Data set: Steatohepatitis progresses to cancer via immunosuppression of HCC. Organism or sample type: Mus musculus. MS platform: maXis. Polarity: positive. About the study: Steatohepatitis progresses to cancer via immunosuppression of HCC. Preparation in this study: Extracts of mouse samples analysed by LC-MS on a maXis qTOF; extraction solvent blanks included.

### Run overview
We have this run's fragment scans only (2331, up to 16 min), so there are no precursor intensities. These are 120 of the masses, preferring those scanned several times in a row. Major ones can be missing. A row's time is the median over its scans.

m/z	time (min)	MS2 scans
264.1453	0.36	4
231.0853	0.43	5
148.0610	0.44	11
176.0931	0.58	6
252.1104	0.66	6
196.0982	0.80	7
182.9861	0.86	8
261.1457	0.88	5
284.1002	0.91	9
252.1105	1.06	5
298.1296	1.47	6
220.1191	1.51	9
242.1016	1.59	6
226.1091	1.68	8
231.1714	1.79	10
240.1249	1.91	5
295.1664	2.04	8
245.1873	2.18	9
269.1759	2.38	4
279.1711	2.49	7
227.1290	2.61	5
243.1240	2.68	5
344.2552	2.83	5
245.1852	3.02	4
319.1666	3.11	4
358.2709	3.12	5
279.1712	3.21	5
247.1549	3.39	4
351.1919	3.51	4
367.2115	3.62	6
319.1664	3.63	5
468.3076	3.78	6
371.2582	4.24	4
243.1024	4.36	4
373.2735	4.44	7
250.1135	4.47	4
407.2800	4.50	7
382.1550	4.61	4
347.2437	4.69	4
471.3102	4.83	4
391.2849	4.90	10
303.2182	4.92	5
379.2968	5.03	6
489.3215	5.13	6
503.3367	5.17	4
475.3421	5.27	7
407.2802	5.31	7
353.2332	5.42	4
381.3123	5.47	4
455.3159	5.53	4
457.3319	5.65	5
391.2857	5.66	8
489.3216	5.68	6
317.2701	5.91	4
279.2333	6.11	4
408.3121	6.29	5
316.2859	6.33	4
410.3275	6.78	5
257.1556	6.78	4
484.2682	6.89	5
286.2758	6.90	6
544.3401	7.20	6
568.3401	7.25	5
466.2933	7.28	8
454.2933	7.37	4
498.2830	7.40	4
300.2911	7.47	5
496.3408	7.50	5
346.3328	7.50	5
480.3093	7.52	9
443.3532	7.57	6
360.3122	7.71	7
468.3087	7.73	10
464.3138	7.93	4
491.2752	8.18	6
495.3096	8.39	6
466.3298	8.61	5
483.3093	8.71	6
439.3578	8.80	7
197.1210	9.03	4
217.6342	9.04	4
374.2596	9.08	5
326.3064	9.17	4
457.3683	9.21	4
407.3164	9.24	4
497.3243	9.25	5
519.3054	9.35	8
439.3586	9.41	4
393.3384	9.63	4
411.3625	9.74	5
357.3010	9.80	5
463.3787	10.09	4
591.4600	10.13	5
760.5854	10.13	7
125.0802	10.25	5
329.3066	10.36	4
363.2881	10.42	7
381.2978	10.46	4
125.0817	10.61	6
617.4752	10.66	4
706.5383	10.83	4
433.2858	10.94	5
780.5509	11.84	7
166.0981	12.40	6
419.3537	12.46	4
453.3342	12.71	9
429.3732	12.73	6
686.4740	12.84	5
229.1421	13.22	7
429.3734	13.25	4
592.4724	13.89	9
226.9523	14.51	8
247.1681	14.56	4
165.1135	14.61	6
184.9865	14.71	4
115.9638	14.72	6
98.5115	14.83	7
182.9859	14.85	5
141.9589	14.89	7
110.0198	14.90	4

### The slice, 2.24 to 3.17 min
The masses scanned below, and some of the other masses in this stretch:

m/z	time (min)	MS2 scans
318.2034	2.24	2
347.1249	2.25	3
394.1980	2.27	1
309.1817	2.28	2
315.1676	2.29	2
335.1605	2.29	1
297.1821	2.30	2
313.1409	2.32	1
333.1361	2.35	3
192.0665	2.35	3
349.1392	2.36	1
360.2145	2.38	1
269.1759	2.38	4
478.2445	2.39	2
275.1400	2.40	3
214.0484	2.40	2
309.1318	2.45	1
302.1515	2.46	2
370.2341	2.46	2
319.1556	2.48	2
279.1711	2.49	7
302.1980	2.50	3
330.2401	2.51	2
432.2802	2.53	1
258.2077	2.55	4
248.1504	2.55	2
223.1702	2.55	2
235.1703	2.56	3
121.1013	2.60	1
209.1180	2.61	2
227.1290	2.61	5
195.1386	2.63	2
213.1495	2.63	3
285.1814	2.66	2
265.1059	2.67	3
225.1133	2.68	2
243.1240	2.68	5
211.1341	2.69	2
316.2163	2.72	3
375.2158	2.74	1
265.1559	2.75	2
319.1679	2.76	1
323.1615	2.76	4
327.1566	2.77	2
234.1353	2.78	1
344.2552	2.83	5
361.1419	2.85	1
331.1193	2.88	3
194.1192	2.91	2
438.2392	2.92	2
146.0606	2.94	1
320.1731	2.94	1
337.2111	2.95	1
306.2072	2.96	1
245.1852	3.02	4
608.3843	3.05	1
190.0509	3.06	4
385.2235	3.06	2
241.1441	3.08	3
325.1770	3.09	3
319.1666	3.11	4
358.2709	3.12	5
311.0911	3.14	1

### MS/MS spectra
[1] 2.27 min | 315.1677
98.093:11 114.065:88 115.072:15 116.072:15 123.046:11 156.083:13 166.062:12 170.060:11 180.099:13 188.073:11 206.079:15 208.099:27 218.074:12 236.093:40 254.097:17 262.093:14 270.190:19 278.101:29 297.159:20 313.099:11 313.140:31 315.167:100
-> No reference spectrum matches. Formula: undetermined. Precursor loses H2O to 297.159. Low-mass fragments fit 116.072 C5H10NO2+, 114.065 C4H8N3O+.

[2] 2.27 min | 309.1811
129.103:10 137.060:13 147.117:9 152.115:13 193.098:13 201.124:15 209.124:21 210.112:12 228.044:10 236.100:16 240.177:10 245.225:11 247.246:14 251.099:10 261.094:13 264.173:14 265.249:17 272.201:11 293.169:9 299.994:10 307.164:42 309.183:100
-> Tentative composition C16H25N2O4+. Another ion of the same compound would help confirm this.

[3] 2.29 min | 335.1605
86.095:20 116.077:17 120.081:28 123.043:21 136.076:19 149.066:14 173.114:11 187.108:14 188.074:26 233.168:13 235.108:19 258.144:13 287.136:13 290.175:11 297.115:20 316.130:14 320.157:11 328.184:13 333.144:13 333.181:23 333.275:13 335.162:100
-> Tentative composition C15H24N2NaO5+. Another ion of the same compound would help confirm this.

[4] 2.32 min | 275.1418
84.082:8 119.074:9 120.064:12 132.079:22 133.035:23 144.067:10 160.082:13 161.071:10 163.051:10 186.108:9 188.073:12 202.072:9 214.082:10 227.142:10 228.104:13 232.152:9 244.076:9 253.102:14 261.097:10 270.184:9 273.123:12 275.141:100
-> Tentative composition C15H19N2O3+. A better scan would help confirm this.

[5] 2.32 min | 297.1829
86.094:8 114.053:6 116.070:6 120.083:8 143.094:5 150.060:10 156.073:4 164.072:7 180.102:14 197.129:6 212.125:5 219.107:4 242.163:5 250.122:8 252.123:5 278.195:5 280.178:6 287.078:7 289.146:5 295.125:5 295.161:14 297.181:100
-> Tentative composition C15H25N2O4+. A better scan would help confirm this.

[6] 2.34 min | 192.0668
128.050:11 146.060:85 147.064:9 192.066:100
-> Likely formula C10H9NO3 ([M+H]+, ion C10H10NO3+). A better scan would help confirm this.
Possible structures for C10H9NO3 [M+H]+ (probability): (2-oxo-2,3-dihydro-1H-indol-3-yl)acetic acid, O=C(O)CC1C(O)=Nc2ccccc21 (0.18); 3-oxo-2,4-dihydro-1H-quinoline-2-carboxylic acid, O=C(O)C1Nc2ccccc2CC1=O (0.05); 2-oxo-1,2,3,4-tetrahydroquinoline-4-carboxylic acid, O=C(O)C1CC(O)=Nc2ccccc21 (0.03); 5-hydroxyindole-3-acetic acid, O=C(O)Cc1c[nH]c2ccc(O)cc12 (0.03); none of these (0.71)
Peaks: 192.066 = C10H10NO3+ (precursor); 146.060 = C9H8NO+ (loss of CH2O2); 128.050 = C9H6N+ (loss of CH2O2 + H2O)

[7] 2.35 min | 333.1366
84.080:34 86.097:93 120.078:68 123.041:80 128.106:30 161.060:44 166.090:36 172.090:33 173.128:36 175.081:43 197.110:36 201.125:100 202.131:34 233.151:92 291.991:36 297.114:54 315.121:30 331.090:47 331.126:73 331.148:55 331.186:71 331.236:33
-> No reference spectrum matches. Formula: undetermined. Precursor loses 2 H2O to 297.114. Low-mass fragments fit 86.097 C5H12N+, 84.080 C5H10N+. Possible markers: 86.097 (leucine or isoleucine immonium), 84.080 (lysine or pipecolate immonium).

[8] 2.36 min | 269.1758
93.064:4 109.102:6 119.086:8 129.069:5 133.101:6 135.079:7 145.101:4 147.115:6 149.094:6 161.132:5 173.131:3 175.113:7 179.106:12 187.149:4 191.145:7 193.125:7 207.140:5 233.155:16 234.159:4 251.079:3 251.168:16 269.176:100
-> Composition C15H25O4+; not identified further.
Possible structures for C15H24O4 [M+H]+ (probability): Deoxydihydro-artemisinin, CC1CCC2C(C)C(O)OC3OC4(C)CCC1C32O4 (0.07); CC1CCC2C(C)COC3OC4(C)CCC1C32OO4 (0.06); CC1CCC2C(C)(C)OC3OC4(C)CCC1C32OO4 (0.04); none of these (0.83)
Peaks: 269.176 = C15H25O4+ (precursor); 233.155 = C15H21O2+ (loss of 2 H2O); 207.140 = C13H19O2+ (loss of C2H6O2); 193.125 = C12H17O2+ (loss of C3H8O2); 191.145 = C13H19O+ (loss of C2H6O3); 187.149 = C14H19+; 179.106 = C11H15O2+ (loss of C4H10O2); 175.113 = C12H15O+; 173.131 = C13H17+; 161.132 = C12H17+ (loss of C3H8O4); 147.115 = C11H15+ (loss of C4H10O4); 145.101 = C11H13+; 133.101 = C10H13+ (loss of C5H12O4); 129.069 = C10H9+; 119.086 = C9H11+ (loss of C6H14O4); 109.102 = C8H13+ (loss of C7H12O4)

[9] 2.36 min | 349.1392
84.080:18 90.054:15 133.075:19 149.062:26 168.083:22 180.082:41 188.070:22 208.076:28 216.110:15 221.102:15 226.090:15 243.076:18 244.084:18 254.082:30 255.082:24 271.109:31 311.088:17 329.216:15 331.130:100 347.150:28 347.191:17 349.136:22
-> Tentative composition C17H21N2O6+. A better scan would help confirm this.
Peaks: 331.130 = C17H19N2O5+ (loss of H2O); 271.109 = C15H15N2O3+ (loss of C2H6O3); 254.082 = C15H12NO3+; 244.084 = C10H14NO6+ (loss of C7H7N); 243.076 = C13H11N2O3+ (loss of C4H10O3); 221.102 = C9H17O6+ (loss of C8H4N2); 208.076 = C14H10NO+; 188.070 = C11H10NO2+ (loss of C6H11NO4); 180.082 = C13H10N+ (loss of C4H11NO6); 133.075 = C8H9N2+; 90.054 = C3H8NO2+; 84.080 = C5H10N+

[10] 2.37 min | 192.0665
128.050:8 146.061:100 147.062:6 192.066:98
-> Tentative composition C10H10NO3+. A better scan would help confirm this.
Peaks: 192.066 = C10H10NO3+ (precursor); 146.061 = C9H8NO+ (loss of CH2O2); 128.050 = C9H6N+ (loss of CH2O2 + H2O)

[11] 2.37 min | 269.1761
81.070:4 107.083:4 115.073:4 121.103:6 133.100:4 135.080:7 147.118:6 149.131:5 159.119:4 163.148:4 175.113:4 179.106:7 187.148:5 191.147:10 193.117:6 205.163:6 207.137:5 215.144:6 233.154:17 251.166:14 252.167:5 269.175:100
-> Likely formula C15H24O4 ([M+H]+, ion C15H25O4+).
Possible structures for C15H24O4 [M+H]+ (probability): Deoxydihydro-artemisinin, CC1CCC2C(C)C(O)OC3OC4(C)CCC1C32O4 (0.10); CC1CCC2C(C)COC3OC4(C)CCC1C32OO4 (0.03); none of these (0.87)
Peaks: 269.175 = C15H25O4+ (precursor); 251.166 = C15H23O3+ (loss of H2O); 233.154 = C15H21O2+ (loss of 2 H2O); 215.144 = C15H19O+ (loss of 3 H2O); 207.137 = C13H19O2+ (loss of C2H6O2); 187.148 = C14H19+; 179.106 = C11H15O2+ (loss of C4H10O2); 175.113 = C12H15O+; 163.148 = C12H19+ (loss of C3H6O4); 149.131 = C11H17+ (loss of C4H8O4); 147.118 = C11H15+ (loss of C4H10O4); 135.080 = C9H11O+ (loss of C6H14O3); 133.100 = C10H13+ (loss of C5H12O4); 121.103 = C9H13+ (loss of C6H12O4); 81.070 = C6H9+ (loss of C9H16O4)

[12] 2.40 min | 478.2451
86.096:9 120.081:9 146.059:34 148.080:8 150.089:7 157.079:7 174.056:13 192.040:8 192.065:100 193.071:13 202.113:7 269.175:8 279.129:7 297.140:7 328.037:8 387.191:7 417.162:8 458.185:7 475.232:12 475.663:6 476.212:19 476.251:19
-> Tentatively Tetrahydroharman-3-carboxylic acid, CC1NC(C(=O)O)Cc2c1[nH]c1ccccc21 (C13H14N2O2, [2M+NH4]+). Another ion of the same compound would help confirm this.
Peaks: 297.140 = C21H17N2+ (loss of C5H15N3O4); 192.065 = C10H10NO3+; 192.040 = C8H6N3O3+; 174.056 = C10H8NO2+; 146.059 = C9H8NO+; 120.081 = C8H10N+; 86.096 = C5H12N+

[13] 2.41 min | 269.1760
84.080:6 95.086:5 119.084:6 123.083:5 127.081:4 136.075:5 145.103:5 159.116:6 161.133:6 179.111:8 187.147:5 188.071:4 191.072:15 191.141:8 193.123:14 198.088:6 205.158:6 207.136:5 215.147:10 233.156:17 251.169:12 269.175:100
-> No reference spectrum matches. Formula: undetermined. Precursor loses 2 H2O to 233.156, CH2O2 + H2O to 205.158. Low-mass fragments fit 161.133 C12H17+, 84.080 C5H10N+. Possible markers: 84.080 (lysine or pipecolate immonium).

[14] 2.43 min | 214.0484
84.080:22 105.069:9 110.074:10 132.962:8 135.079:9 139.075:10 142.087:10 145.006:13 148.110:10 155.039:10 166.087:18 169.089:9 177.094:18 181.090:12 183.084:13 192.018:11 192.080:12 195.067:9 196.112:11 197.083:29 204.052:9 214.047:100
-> Appears at about the same time as scan 6, and the two masses fit one molecule, C10H9NO3, as [M+H]+ there and [M+Na]+ here. The ion is then C10H9NNaO3+.

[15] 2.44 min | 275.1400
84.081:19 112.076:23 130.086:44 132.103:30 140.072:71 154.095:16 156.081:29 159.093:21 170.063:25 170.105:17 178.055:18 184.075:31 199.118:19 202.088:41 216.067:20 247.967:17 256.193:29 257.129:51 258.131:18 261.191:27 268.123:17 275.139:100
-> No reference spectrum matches. Tentative formulas, best first: C15H19N2O3+, score 0.87. The first would be C15H18N2O3 as [M+H]+. If C15H19N2O3+: assigned ions: 257.129 C15H17N2O2+, 216.067 C12H10NO3+, 202.088 C12H12NO2+, 159.093 C10H11N2+, 156.081 C11H10N+, 140.072 C7H10NO2+, 132.103 C6H14NO2+, 130.086 C6H12NO2+, 112.076 C6H10NO+, 84.081 C5H10N+. Precursor loses H2O to 257.129, C3H9N to 216.067.

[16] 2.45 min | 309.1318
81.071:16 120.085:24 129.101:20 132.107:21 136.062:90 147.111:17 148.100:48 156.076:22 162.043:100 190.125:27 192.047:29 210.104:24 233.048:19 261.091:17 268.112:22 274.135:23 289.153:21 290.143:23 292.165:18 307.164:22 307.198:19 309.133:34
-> Tentative composition C12H17N6O4+. A better scan would help confirm this.

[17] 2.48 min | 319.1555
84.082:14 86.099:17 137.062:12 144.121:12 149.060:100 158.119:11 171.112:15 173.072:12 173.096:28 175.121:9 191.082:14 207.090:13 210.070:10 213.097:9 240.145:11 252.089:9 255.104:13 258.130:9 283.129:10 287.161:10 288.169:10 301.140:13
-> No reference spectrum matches. Formula: undetermined. Precursor loses C6H10O4 to 173.096. Low-mass fragments fit 84.082 C5H10N+.

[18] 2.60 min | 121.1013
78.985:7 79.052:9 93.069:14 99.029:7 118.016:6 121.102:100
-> Composition C9H13+; not identified further.

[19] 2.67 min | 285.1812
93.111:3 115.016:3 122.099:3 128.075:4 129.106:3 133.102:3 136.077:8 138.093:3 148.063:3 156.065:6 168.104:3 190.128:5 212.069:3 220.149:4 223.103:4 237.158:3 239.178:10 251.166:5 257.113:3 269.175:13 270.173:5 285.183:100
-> Tentative composition C14H25N2O4+. Another ion of the same compound would help confirm this.

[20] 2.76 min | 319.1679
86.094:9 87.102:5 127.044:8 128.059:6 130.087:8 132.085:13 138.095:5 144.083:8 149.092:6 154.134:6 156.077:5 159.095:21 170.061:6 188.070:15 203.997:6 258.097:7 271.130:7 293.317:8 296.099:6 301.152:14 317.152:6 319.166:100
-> Tentative composition C17H23N2O4+. A better scan would help confirm this.

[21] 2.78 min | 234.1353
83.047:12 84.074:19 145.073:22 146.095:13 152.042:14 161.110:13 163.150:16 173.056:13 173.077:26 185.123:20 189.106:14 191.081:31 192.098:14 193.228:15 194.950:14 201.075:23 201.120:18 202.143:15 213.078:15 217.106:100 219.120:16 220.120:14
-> Composition C10H20NO5+; not identified further. A better scan would help confirm this. Much of the strong signal is not assigned to this ion.

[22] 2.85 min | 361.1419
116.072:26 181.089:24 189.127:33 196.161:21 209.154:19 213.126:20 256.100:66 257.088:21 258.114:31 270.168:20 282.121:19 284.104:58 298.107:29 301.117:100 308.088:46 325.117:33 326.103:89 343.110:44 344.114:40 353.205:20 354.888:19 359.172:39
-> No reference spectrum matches. Formula: undetermined. Precursor loses NH3 to 344.114, H2O + NH3 to 326.103. Low-mass fragments fit 116.072 C5H10NO2+.

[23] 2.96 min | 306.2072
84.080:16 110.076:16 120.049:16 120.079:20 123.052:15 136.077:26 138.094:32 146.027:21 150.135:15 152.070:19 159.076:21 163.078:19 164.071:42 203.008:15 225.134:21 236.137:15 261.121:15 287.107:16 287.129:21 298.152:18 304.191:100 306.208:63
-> Tentative composition C18H28NO3+. Much of the strong signal is not assigned to this ion.

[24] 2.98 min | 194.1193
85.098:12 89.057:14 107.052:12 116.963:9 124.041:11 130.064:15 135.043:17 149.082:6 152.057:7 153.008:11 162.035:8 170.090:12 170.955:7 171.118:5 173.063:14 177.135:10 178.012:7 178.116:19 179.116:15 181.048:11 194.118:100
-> Tentative composition C11H16NO2+. A better scan would help confirm this.

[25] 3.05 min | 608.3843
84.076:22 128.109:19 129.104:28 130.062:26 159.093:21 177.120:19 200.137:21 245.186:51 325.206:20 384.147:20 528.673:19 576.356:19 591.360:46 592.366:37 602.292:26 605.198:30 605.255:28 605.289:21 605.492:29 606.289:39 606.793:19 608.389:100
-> Tentative composition C26H58NO14+. A better scan would help confirm this. Much of the strong signal is not assigned to this ion.

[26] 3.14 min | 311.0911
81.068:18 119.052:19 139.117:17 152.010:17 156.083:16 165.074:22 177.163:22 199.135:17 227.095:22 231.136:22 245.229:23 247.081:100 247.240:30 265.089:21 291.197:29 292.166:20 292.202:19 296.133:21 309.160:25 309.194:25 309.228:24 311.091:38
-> Tentative composition C18H15O5+. Much of the strong signal is not assigned to this ion.

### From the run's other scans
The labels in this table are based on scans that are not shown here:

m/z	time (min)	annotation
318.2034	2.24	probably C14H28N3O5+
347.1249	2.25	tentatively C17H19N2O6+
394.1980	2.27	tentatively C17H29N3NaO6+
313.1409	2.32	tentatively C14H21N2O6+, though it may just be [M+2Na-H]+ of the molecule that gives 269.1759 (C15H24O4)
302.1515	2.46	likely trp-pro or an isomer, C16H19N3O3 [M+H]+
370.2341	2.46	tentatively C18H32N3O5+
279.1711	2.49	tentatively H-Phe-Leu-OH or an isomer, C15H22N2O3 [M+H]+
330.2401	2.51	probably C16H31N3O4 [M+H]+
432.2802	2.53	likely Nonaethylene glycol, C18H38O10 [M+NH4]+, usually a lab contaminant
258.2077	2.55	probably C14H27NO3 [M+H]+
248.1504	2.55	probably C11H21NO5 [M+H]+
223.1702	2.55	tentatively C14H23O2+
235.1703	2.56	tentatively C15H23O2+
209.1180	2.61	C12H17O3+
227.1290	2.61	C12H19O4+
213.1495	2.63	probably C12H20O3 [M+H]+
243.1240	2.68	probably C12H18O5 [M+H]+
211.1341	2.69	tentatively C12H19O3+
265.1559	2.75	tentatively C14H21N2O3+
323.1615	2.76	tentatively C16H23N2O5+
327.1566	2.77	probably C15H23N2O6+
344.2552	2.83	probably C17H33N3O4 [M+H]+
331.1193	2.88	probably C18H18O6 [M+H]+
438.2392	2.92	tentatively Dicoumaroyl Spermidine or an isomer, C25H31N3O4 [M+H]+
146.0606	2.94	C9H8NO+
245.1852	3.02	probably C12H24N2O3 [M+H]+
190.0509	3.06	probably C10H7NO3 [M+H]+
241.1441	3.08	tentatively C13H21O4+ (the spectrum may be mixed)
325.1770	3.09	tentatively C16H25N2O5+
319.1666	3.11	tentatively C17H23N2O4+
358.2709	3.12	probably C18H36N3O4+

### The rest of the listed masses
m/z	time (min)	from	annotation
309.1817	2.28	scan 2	tentatively C16H25N2O4+
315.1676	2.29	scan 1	unknown
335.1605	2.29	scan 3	tentatively C15H24N2NaO5+
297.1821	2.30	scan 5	tentatively C15H25N2O4+
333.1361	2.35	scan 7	unknown
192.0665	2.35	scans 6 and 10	probably C10H9NO3 [M+H]+
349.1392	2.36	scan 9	tentatively C17H21N2O6+
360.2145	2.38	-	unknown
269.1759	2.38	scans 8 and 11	probably C15H24O4 [M+H]+
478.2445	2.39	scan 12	tentatively Tetrahydroharman-3-carboxylic acid, C13H14N2O2 [2M+NH4]+
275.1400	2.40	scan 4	tentatively C15H19N2O3+
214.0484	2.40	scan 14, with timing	probably [M+Na]+ of the molecule that gives 192.0665 (C10H9NO3)
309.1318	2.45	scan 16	tentatively C12H17N6O4+
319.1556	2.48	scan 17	unknown
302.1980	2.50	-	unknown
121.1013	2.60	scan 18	probably C9H13+
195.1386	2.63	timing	probably [M+H-H2O]+ of the molecule that gives 213.1495 (C12H20O3)
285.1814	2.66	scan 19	tentatively C14H25N2O4+
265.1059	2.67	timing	probably [M+Na]+ of the molecule that gives 243.1240 (C12H18O5)
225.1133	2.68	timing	probably [M+H-H2O]+ of the molecule that gives 243.1240 (C12H18O5)
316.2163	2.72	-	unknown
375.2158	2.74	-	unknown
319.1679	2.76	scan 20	tentatively C17H23N2O4+
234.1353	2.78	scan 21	probably C10H20NO5+ (the spectrum may be mixed)
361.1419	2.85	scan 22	unknown
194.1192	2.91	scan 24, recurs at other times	tentatively C11H16NO2+ (perhaps background, or a peak's tail)
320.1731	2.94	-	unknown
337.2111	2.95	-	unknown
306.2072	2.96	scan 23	tentatively C18H28NO3+ (the spectrum may be mixed)
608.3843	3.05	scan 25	tentatively C26H58NO14+ (the spectrum may be mixed)
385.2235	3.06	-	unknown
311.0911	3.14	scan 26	tentatively C18H15O5+ (the spectrum may be mixed)

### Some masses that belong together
- At 2.35 min, 2 masses probably come from one molecule, C10H9NO3: 192.0665 [M+H]+ and 214.0484 [M+Na]+.
- At 2.63 min, 2 masses probably come from one molecule, C12H20O3: 213.1495 [M+H]+ and 195.1386 [M+H-H2O]+.
- At 2.68 min, 3 masses probably come from one molecule, C12H18O5: 243.1240 [M+H]+, 265.1059 [M+Na]+ and 225.1133 [M+H-H2O]+.